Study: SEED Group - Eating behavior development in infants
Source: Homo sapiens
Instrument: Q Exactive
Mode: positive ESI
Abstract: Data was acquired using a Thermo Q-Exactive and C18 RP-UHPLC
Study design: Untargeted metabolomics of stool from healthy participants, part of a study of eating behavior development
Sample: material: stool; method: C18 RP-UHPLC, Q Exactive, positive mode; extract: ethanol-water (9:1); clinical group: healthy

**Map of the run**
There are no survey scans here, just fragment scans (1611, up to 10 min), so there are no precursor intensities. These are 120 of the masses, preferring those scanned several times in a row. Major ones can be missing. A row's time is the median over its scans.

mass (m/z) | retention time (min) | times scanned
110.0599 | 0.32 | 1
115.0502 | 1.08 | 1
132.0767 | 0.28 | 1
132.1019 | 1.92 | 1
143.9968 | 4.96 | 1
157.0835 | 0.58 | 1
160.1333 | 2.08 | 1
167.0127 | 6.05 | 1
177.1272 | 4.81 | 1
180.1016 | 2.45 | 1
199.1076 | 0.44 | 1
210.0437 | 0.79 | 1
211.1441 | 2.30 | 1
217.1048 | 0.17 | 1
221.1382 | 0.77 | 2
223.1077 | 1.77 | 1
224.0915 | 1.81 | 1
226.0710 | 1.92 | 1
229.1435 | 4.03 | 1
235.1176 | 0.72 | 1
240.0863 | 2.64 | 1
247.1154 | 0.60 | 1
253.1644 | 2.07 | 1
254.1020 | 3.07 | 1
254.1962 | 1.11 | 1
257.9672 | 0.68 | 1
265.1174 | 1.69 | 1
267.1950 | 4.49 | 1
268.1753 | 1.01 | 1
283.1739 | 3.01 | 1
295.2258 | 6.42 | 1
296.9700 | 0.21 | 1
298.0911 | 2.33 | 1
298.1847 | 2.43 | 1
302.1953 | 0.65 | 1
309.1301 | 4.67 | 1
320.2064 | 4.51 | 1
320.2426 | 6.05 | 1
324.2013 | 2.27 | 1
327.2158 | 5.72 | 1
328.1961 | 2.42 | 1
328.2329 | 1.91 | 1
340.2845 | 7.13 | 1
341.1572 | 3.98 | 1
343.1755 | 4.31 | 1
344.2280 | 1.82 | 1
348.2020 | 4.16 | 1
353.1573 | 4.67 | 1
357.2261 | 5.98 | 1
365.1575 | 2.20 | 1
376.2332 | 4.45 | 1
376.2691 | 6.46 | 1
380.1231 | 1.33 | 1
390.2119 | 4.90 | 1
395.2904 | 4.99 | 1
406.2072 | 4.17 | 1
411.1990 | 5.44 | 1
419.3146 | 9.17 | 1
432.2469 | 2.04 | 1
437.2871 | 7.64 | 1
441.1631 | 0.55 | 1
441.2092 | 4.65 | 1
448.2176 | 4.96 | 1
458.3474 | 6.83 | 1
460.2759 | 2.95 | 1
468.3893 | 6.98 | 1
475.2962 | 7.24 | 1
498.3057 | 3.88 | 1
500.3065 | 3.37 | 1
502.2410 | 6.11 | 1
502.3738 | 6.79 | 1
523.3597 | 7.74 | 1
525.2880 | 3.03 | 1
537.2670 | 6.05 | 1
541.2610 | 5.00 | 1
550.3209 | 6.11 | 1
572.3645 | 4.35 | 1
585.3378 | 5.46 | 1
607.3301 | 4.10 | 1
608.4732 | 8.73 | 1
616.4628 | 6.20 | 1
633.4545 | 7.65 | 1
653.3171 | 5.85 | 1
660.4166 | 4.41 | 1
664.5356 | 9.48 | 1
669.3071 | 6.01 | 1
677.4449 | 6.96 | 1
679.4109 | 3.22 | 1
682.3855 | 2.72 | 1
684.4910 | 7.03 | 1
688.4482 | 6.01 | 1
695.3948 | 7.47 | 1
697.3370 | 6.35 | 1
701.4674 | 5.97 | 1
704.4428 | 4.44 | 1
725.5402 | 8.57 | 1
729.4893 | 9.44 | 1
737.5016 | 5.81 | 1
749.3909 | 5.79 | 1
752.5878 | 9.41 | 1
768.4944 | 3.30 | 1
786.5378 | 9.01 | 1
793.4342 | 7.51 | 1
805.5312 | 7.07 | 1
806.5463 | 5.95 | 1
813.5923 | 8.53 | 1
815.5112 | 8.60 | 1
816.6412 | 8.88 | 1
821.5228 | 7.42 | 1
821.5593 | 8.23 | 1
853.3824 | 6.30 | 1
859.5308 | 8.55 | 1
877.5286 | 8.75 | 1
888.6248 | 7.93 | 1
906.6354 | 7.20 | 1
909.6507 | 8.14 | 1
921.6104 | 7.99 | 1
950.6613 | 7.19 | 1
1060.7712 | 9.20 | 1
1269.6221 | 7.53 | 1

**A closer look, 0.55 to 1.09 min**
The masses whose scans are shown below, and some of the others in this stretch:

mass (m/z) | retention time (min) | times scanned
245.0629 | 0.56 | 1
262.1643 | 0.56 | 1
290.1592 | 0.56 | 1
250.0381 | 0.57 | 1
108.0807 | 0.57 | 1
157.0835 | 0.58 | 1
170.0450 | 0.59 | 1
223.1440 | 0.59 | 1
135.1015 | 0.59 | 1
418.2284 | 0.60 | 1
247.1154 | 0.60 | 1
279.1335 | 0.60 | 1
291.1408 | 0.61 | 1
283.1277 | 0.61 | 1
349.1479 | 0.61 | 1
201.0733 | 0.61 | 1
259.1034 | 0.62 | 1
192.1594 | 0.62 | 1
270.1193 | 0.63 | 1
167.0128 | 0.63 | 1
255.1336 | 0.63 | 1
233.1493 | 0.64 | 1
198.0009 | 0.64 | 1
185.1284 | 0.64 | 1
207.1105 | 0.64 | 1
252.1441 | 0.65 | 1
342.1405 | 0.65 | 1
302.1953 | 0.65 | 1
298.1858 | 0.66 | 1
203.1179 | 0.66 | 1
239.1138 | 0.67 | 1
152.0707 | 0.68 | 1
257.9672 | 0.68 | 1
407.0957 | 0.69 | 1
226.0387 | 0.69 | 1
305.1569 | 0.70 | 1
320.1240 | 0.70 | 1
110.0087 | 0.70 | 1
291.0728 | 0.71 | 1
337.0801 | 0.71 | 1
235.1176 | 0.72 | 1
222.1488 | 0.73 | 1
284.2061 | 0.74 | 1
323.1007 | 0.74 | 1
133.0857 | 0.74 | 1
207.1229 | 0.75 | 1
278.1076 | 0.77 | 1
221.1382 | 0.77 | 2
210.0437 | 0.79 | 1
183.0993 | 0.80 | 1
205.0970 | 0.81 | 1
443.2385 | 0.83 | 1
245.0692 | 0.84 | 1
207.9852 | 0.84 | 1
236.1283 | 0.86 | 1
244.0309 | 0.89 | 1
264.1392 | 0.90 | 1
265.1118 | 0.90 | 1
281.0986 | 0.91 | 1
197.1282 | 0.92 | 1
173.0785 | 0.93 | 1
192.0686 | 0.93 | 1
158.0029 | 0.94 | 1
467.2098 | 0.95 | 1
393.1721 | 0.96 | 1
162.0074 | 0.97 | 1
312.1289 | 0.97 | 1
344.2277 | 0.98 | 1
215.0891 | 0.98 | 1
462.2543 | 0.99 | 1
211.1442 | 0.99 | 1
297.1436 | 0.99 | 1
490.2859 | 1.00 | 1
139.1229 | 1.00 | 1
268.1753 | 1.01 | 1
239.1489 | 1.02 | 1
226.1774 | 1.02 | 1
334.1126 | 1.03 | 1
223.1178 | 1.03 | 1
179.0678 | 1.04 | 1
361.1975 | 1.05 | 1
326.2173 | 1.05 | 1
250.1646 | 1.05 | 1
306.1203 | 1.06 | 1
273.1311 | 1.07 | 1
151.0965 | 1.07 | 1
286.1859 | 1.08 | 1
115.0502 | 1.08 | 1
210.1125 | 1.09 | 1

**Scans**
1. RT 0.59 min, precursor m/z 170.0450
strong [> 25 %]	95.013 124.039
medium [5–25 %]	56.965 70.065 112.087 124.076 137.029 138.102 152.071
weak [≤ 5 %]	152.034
Precursor loses CH2O2 to 124.039, C2H5NO2 to 95.013. Tentative formulas, best first: C7H8NO4+ 0.94. Top candidate: [M+H]+ of C7H7NO4. Assuming C7H8NO4+: assigned product ions: 152.034 C7H6NO3+, 124.039 C6H6NO2+, 95.013 C5H3O2+, 70.065 C4H8N+. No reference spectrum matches.

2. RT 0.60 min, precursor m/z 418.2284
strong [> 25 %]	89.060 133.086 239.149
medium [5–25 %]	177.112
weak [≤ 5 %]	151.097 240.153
Likely formula C16H32O11 ([M+NH4]+, ion C16H36NO11+). Estimated probability 1.00. Likely class: Organooxygen compounds.
Structure candidates for C16H32O11 [M+NH4]+, most likely first:
OCCOCCOCCOCCOCCOC1OC(CO)C(O)C(O)C1O (in silico) 20%
something else 80%
Peak assignments:
89.060 = C4H9O2+
151.097 = C6H15O4+
177.112 = C8H17O4+
239.149 = C10H23O6+

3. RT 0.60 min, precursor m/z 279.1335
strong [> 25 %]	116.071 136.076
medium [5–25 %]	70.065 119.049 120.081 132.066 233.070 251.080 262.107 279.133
[M+H]+, C14H18N2O4, NC(Cc1ccc(O)cc1)C(=O)N1CCCC1C(=O)O, tyrosyl-proline [level 2].
Peak assignments:
70.065 = C4H8N+ pyrrolinium (proline/pyrrolidine immonium)
116.071 = C5H10NO2+ (*N1CCCC1C(=O)O)
119.049 = C8H7O+
120.081 = C8H10N+ phenylalanine immonium
132.066 = C5H10NO3+
136.076 = C8H10NO+ tyrosine immonium
262.107 = C14H16NO4+
279.133 = C14H19N2O4+ precursor

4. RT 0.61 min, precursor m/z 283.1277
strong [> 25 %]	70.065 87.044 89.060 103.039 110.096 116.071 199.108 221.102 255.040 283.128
Ion formula probably C11H20N2NaO5+. Another ion of the same compound would help confirm this. Estimated probability 0.61.
Peak assignments:
70.065 = C4H8N+
87.044 = C4H7O2+
89.060 = C4H9O2+
103.039 = C4H7O3+
110.096 = C7H12N+
116.071 = C5H10NO2+
199.108 = C9H15N2O3+
283.128 = C11H20N2NaO5+ precursor

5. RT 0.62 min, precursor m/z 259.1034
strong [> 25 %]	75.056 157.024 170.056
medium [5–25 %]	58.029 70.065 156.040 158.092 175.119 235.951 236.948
Ion formula probably C9H15N4O5+. Estimated probability 0.59.
Peak assignments:
58.029 = C2H4NO+
70.065 = C4H8N+
75.056 = C2H7N2O+
156.040 = C5H6N3O3+
157.024 = C5H5N2O4+
158.092 = C6H12N3O2+
170.056 = C6H8N3O3+
175.119 = C6H15N4O2+

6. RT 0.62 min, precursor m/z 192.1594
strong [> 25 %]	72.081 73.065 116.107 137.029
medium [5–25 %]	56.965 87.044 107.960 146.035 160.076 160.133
Likely formula C9H21NO3 ([M+H]+, ion C9H22NO3+). Estimated probability 0.82.
Peak assignments:
72.081 = C4H10N+
73.065 = C4H9O+
87.044 = C4H7O2+
116.107 = C6H14NO+
160.133 = C8H18NO2+

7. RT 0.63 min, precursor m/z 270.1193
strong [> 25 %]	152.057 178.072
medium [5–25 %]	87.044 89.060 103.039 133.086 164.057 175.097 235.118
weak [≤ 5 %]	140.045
Likely formula C10H15N5O4 ([M+H]+, ion C10H16N5O4+). Estimated probability 0.94. Likely class: Imidazopyrimidines.
Structure candidates for C10H15N5O4 [M+H]+, most likely first:
Nc1nc2c(ncn2CCOC(CO)CO)c(=O)[nH]1 8%
2-amino-9-[2-(2-hydroxyethoxy)ethoxymethyl]-1H-purin-6-one, Nc1nc2c(ncn2COCCOCCO)c(=O)[nH]1 8%
something else 84%
Peak assignments:
87.044 = C4H7O2+
89.060 = C4H9O2+
103.039 = C4H7O3+
140.045 = C5H6N3O2+
152.057 = C5H6N5O+
164.057 = C6H6N5O+
178.072 = C7H8N5O+

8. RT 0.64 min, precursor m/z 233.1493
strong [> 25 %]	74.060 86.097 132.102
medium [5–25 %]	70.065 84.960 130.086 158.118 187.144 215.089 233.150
Likely formula C10H20N2O4 ([M+H]+, ion C10H21N2O4+). Estimated probability 0.99. Likely class: Carboxylic acids and derivatives.
Structure candidates for C10H20N2O4 [M+H]+, most likely first:
Threonylleucine, CC(C)CC(NC(=O)C(N)C(C)O)C(=O)O 5%
Thr-Ile, CCC(C)C(NC(=O)C(N)C(C)O)C(=O)O 5%
something else 90%
Peak assignments:
70.065 = C4H8N+
74.060 = C3H8NO+
86.097 = C5H12N+
130.086 = C6H12NO2+
132.102 = C6H14NO2+
158.118 = C8H16NO2+
187.144 = C9H19N2O2+
233.150 = C10H21N2O4+ precursor

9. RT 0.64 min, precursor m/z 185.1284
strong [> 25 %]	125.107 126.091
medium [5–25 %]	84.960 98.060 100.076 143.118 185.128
Ion formula C9H17N2O2+; adduct and structure open. Estimated probability 1.00.
Peak assignments:
98.060 = C5H8NO+
100.076 = C5H10NO+
125.107 = C7H13N2+
126.091 = C7H12NO+
143.118 = C7H15N2O+
185.128 = C9H17N2O2+ precursor

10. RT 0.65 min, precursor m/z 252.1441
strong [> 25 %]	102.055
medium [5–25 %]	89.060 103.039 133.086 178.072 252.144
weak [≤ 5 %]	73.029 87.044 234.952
Ion formula C10H22NO6+; adduct and structure open. Estimated probability 1.00. Likely class: Carboxylic acids and derivatives.
Peak assignments:
73.029 = C3H5O2+
87.044 = C4H7O2+
89.060 = C4H9O2+
102.055 = C4H8NO2+
103.039 = C4H7O3+
252.144 = C10H22NO6+ precursor

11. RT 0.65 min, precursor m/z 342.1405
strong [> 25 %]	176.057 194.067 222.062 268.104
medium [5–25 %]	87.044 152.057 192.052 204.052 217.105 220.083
Fragments with one fitting formula: 87.044 C4H7O2+. No formula scored well. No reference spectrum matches.

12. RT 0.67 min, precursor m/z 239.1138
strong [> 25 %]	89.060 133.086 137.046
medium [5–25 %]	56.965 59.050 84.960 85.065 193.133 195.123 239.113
Likely formula C10H14N4O3 ([M+H]+, ion C10H15N4O3+). Estimated probability 0.90.
Structure candidates for C10H14N4O3 [M+H]+, most likely first:
9-[4-hydroxy-3-(hydroxymethyl)butyl]-1H-purin-6-one, O=c1[nH]cnc2c1ncn2CCC(CO)CO 21%
9-[(2R)-4-hydroxy-2-(hydroxymethyl)butyl]-1H-purin-6-one, O=c1[nH]cnc2c1ncn2CC(CO)CCO 4%
something else 75%
Peak assignments:
59.050 = C3H7O+
85.065 = C5H9O+
89.060 = C4H9O2+
137.046 = C5H5N4O+
239.113 = C10H15N4O3+ precursor

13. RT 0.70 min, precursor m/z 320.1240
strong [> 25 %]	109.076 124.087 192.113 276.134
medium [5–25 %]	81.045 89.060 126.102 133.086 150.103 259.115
Ion formula probably C15H18N3O5+. Estimated probability 0.86.
Peak assignments:
81.045 = C4H5N2+
89.060 = C4H9O2+
109.076 = C6H9N2+
124.087 = C6H10N3+
126.102 = C6H12N3+
150.103 = C8H12N3+
192.113 = C10H14N3O+
276.134 = C14H18N3O3+

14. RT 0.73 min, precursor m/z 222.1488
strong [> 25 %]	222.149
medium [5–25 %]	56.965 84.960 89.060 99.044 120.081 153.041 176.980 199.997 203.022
Ion formula C13H20NO2+; adduct and structure open.

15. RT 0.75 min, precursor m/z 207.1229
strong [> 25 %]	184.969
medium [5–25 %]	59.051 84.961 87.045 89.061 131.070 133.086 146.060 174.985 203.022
Ion formula probably C9H19O5+. This scan alone may not settle the call. Some main peaks are unassigned, so the spectrum may be mixed.

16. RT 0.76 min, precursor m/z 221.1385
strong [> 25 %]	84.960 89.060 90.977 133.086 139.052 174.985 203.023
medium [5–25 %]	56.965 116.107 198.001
Fragments with one fitting formula: 116.107 C6H14NO+, 89.060 C4H9O2+. Often a marker: 89.060 (polyethylene glycol unit); isomers are possible. No formula scored well. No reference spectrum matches.

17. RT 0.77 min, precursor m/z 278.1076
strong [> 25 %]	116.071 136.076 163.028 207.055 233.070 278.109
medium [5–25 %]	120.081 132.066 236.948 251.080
Fragments with one fitting formula: 132.066 C5H10NO3+, 116.071 C5H10NO2+. No formula scored well. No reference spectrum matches.

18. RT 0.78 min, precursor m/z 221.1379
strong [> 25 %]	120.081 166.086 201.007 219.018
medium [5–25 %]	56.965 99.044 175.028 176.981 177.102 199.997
Fragments with one fitting formula: 120.081 C8H10N+. Often a marker: 120.081 (phenylalanine immonium); isomers are possible. No formula scored well. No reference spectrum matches.

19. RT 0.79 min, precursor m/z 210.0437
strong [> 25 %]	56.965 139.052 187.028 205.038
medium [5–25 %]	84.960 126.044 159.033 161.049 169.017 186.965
Reads as calcium adduct ion (CaC8H12NO3+). Estimated probability 0.62.

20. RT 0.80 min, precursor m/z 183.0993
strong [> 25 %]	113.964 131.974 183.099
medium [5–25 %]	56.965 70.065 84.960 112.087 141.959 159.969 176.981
Likely inorganic or metal-containing ion. This scan alone may not settle the call. Estimated probability 0.78.

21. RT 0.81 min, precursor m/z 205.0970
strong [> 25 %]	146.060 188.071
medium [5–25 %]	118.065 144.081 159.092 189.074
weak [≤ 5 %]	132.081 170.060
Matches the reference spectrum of Tryptophan. Formula C11H12N2O2, ion [M+H]+, structure NC(Cc1c[nH]c2ccccc12)C(=O)O. Ambiguous: O=C(O)CNCc1c[nH]c2ccccc12 fits too.
Peak assignments:
118.065 = C8H8N+
132.081 = C9H10N+
144.081 = C10H10N+
146.060 = C9H8NO+
159.092 = C10H11N2+
170.060 = C11H8NO+
188.071 = C11H10NO2+

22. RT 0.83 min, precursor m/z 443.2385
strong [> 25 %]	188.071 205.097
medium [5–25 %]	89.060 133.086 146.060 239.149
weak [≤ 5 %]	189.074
Fragments with one fitting formula: 89.060 C4H9O2+. Often a marker: 89.060 (polyethylene glycol unit); isomers are possible. No formula scored well. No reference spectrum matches.

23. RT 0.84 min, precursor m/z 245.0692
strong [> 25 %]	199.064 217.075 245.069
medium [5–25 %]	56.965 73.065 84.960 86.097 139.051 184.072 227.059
Likely metal adduct ion. This scan alone may not settle the call. Estimated probability 0.83.

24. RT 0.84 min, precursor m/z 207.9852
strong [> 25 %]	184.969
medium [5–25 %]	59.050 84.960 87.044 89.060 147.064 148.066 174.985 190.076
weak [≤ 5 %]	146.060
Reads as calcium adduct ion (CaC6H6N3OS+). Estimated probability 0.50.

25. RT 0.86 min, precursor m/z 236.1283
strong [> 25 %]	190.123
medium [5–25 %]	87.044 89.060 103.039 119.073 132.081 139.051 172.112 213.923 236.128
Likely formula C13H17NO3 ([M+H]+, ion C13H18NO3+). Estimated probability 0.95. Likely class: Carboxylic acids and derivatives.
Structure candidates for C13H17NO3 [M+H]+, most likely first:
CC(=O)C(C)NC(Cc1ccccc1)C(=O)O (in silico) 19%
something else 81%
Peak assignments:
87.044 = C4H7O2+
103.039 = C4H7O3+
119.073 = C8H9N+•
132.081 = C9H10N+
172.112 = C12H14N+
190.123 = C12H16NO+
236.128 = C13H18NO3+ precursor

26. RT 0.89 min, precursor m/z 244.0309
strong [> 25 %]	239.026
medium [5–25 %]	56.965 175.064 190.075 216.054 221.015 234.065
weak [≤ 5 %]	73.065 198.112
Reads as calcium adduct ion (CaC8H14NO3S+). Estimated probability 0.66.

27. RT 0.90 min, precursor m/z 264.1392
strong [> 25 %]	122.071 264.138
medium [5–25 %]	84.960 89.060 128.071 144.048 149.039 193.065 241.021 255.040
Fragments with one fitting formula: 128.071 C6H10NO2+, 89.060 C4H9O2+. No formula scored well. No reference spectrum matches.

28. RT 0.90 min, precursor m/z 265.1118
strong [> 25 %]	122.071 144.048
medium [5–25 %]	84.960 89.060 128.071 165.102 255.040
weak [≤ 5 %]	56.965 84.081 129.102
Ion formula C12H17N4OS+; adduct and structure open. Estimated probability 1.00. Likely class: Diazines.
Peak assignments:
84.081 = C5H10N+
122.071 = C6H8N3+
129.102 = C6H13N2O+
144.048 = C6H10NOS+
165.102 = C9H13N2O+

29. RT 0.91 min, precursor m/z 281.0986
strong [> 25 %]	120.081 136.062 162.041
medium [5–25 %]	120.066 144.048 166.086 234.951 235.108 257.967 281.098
Likely formula C10H12N6O4 ([M+H]+, ion C10H13N6O4+). Estimated probability 0.94.
Structure candidates for C10H12N6O4 [M+H]+, most likely first:
3-hydroxy-2-(7H-purin-6-ylcarbamoylamino)butanoic acid, CC(O)C(NC(=O)Nc1ncnc2nc[nH]c12)C(=O)O 47%
something else 53%
Peak assignments:
120.066 = C4H10NO3+
136.062 = C5H6N5+
162.041 = C6H4N5O+
281.098 = C10H13N6O4+ precursor

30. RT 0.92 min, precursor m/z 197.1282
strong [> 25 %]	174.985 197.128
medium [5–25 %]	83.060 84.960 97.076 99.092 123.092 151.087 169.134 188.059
Likely formula C10H16N2O2 ([M+H]+, ion C10H17N2O2+).

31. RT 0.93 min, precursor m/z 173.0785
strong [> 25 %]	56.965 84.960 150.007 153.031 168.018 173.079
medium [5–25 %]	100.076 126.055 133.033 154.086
Fragments with one fitting formula: 126.055 C6H8NO2+, 100.076 C5H10NO+. No formula scored well. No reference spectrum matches.

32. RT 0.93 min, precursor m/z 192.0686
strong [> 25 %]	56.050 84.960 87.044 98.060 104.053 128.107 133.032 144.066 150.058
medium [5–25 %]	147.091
Formula C7H13NO3S, ion [M+H]+. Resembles N-acetyl-dl-methionine (N(=C(C)O)C(CCSC)C(=O)O) but not peak for peak; possibly an isomer. The spectrum does not separate it from CCCC(=O)NC(CS)C(=O)O.
Peak assignments:
56.050 = C3H6N+
98.060 = C5H8NO+
104.053 = C4H10NS+
133.032 = C5H9O2S+
144.066 = C6H10NO3+
150.058 = C5H12NO2S+

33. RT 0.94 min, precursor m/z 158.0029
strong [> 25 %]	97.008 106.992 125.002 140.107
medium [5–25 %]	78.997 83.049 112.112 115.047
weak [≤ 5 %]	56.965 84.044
No formula scored well. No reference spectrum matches.

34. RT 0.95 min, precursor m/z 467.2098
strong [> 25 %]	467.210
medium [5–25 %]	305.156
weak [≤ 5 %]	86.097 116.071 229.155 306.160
Likely formula C18H36O12 ([M+Na]+, ion C18H36NaO12+). This scan alone may not settle the call. Estimated probability 0.71.
Structure candidates for C18H36O12 [M+Na]+, most likely first:
OCCOCCOCCOCCOCCOCCOC1OC(CO)C(O)C(O)C1O (in silico) 11%
something else 89%
Peak assignments:
305.156 = C12H26NaO7+
467.210 = C18H36NaO12+ precursor

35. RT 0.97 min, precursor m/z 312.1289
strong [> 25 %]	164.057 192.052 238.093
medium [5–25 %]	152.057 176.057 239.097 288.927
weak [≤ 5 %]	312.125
Ion formula probably C12H18N5O5+. Estimated probability 0.57.
Peak assignments:
152.057 = C5H6N5O+
164.057 = C6H6N5O+
176.057 = C7H6N5O+
192.052 = C7H6N5O2+
238.093 = C9H12N5O3+

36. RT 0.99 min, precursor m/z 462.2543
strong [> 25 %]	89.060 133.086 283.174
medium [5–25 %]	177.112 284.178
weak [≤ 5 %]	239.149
Appears at about the same time as scan 34, and together they fit one molecule, C18H36O12, as [M+Na]+ there and [M+NH4]+ here. That would make the ion C18H40NO12+.
Structure candidates for C18H36O12 [M+NH4]+, most likely first:
OCCOCCOCCOCCOCCOCCOC1OC(CO)C(O)C(O)C1O (in silico) 20%
something else 80%
Peak assignments:
89.060 = C4H9O2+
177.112 = C8H17O4+
239.149 = C10H23O6+
283.174 = C12H27O7+

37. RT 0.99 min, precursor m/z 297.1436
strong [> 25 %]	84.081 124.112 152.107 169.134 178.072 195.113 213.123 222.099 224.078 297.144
Fragments with one fitting formula: 169.134 C9H17N2O+, 152.107 C9H14NO+, 124.112 C8H14N+, 84.081 C5H10N+. Often a marker: 84.081 (lysine or pipecolate immonium); isomers are possible. No formula scored well. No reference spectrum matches.

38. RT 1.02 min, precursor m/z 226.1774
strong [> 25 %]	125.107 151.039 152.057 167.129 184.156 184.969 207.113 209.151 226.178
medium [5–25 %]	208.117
Ion formula probably C9H20N7+. This scan alone may not settle the call.

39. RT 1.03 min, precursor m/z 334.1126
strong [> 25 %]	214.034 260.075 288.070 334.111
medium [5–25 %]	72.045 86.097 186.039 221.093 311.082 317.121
Precursor loses C2H6O to 288.070. Fragments with one fitting formula: 86.097 C5H12N+, 72.045 C3H6NO+. Often a marker: 86.097 (leucine or isoleucine immonium); isomers are possible. No formula scored well. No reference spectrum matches.

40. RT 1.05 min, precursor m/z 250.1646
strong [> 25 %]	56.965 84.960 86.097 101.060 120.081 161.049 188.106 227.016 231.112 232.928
Ion formula probably C11H24NO5+. Another ion of the same compound would help confirm this. Some main peaks are unassigned, so the spectrum may be mixed.

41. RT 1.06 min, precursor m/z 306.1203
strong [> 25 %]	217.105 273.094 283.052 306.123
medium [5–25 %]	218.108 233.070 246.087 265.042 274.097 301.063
No formula scored well. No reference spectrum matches.

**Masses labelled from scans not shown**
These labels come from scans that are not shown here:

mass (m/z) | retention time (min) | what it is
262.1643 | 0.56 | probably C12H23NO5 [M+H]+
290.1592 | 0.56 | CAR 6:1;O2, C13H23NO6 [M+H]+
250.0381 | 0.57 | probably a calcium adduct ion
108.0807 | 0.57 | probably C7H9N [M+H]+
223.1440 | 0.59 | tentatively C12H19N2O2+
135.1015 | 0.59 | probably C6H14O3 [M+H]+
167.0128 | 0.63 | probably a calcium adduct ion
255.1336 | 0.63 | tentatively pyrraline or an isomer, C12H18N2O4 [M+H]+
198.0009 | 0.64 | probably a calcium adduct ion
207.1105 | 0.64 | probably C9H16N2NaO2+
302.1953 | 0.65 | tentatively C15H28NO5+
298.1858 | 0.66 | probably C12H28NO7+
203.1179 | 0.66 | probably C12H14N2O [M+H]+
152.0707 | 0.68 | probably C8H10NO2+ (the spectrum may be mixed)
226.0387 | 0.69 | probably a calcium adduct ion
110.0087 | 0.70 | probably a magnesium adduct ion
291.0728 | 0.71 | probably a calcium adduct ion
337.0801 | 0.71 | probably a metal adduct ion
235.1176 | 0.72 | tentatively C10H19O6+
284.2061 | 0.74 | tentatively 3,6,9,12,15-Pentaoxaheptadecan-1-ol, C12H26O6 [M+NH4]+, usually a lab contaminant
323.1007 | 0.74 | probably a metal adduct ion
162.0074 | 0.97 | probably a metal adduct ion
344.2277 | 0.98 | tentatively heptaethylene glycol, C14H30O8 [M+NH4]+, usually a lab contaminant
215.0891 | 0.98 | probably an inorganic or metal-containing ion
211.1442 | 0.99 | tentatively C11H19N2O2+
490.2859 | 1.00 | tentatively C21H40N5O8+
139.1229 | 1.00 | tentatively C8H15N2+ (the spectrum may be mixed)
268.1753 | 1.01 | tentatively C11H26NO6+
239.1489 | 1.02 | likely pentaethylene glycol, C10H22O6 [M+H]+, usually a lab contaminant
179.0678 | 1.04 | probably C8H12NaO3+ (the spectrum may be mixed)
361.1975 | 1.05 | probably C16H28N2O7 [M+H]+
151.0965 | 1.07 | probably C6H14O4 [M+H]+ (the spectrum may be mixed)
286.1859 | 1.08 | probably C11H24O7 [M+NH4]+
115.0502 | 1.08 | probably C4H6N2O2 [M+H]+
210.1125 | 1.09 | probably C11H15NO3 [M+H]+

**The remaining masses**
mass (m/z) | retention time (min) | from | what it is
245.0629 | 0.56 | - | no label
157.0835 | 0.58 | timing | probably [M+Na]+ of the molecule that gives 135.1015 (C6H14O3)
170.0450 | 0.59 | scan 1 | no label
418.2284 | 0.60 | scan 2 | probably C16H32O11 [M+NH4]+
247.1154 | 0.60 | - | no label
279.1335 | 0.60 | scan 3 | putatively tyrosyl-proline, C14H18N2O4 [M+H]+
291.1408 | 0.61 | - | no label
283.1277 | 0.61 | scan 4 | tentatively C11H20N2NaO5+
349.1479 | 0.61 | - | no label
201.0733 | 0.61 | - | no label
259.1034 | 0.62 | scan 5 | tentatively C9H15N4O5+
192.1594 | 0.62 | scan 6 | probably C9H21NO3 [M+H]+
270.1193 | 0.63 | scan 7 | probably C10H15N5O4 [M+H]+
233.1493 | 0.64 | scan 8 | probably C10H20N2O4 [M+H]+
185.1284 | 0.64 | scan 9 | C9H17N2O2+
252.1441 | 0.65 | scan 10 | C10H22NO6+
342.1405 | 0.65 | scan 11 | no label
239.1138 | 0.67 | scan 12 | probably C10H14N4O3 [M+H]+
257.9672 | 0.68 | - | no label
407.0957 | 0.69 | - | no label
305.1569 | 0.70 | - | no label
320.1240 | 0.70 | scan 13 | tentatively C15H18N3O5+
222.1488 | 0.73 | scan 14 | probably C13H20NO2+
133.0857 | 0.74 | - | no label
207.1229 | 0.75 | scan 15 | tentatively C9H19O5+ (the spectrum may be mixed)
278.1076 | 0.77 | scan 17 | no label
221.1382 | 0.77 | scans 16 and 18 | no label
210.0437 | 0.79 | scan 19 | probably a calcium adduct ion
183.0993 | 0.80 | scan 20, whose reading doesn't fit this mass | no label
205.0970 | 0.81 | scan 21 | putatively Tryptophan or an isomer, C11H12N2O2 [M+H]+
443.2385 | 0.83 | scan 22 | no label
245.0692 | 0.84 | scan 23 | probably a metal adduct ion
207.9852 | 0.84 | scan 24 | probably a calcium adduct ion
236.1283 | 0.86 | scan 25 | probably C13H17NO3 [M+H]+
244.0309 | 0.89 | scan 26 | probably a calcium adduct ion
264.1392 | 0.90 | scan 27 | no label
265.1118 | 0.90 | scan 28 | C12H17N4OS+
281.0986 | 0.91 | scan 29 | probably C10H12N6O4 [M+H]+
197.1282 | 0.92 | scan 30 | probably C10H16N2O2 [M+H]+
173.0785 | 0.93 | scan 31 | no label
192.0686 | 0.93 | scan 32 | tentatively N-acetyl-dl-methionine or an isomer, C7H13NO3S [M+H]+
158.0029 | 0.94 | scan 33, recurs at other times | no label (perhaps background, or a peak's tail)
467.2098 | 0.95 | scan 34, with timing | probably [M+Na]+ of the molecule that gives 462.2543 (C18H36O12)
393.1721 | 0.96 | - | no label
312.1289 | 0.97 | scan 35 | tentatively C12H18N5O5+
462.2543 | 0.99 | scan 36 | probably C18H36O12 [M+NH4]+
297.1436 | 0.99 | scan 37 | no label
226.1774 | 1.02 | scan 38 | tentatively C9H20N7+
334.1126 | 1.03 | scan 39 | no label
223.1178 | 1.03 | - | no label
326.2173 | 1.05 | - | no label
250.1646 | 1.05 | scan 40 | tentatively C11H24NO5+ (the spectrum may be mixed)
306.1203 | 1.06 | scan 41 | no label
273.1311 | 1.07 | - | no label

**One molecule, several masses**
- At 0.59 min, 2 masses probably come from one molecule, C6H14O3: 135.1015 [M+H]+ and 157.0835 [M+Na]+.
- At 0.99 min, 2 masses probably come from one molecule, C18H36O12: 462.2543 [M+NH4]+ and 467.2098 [M+Na]+.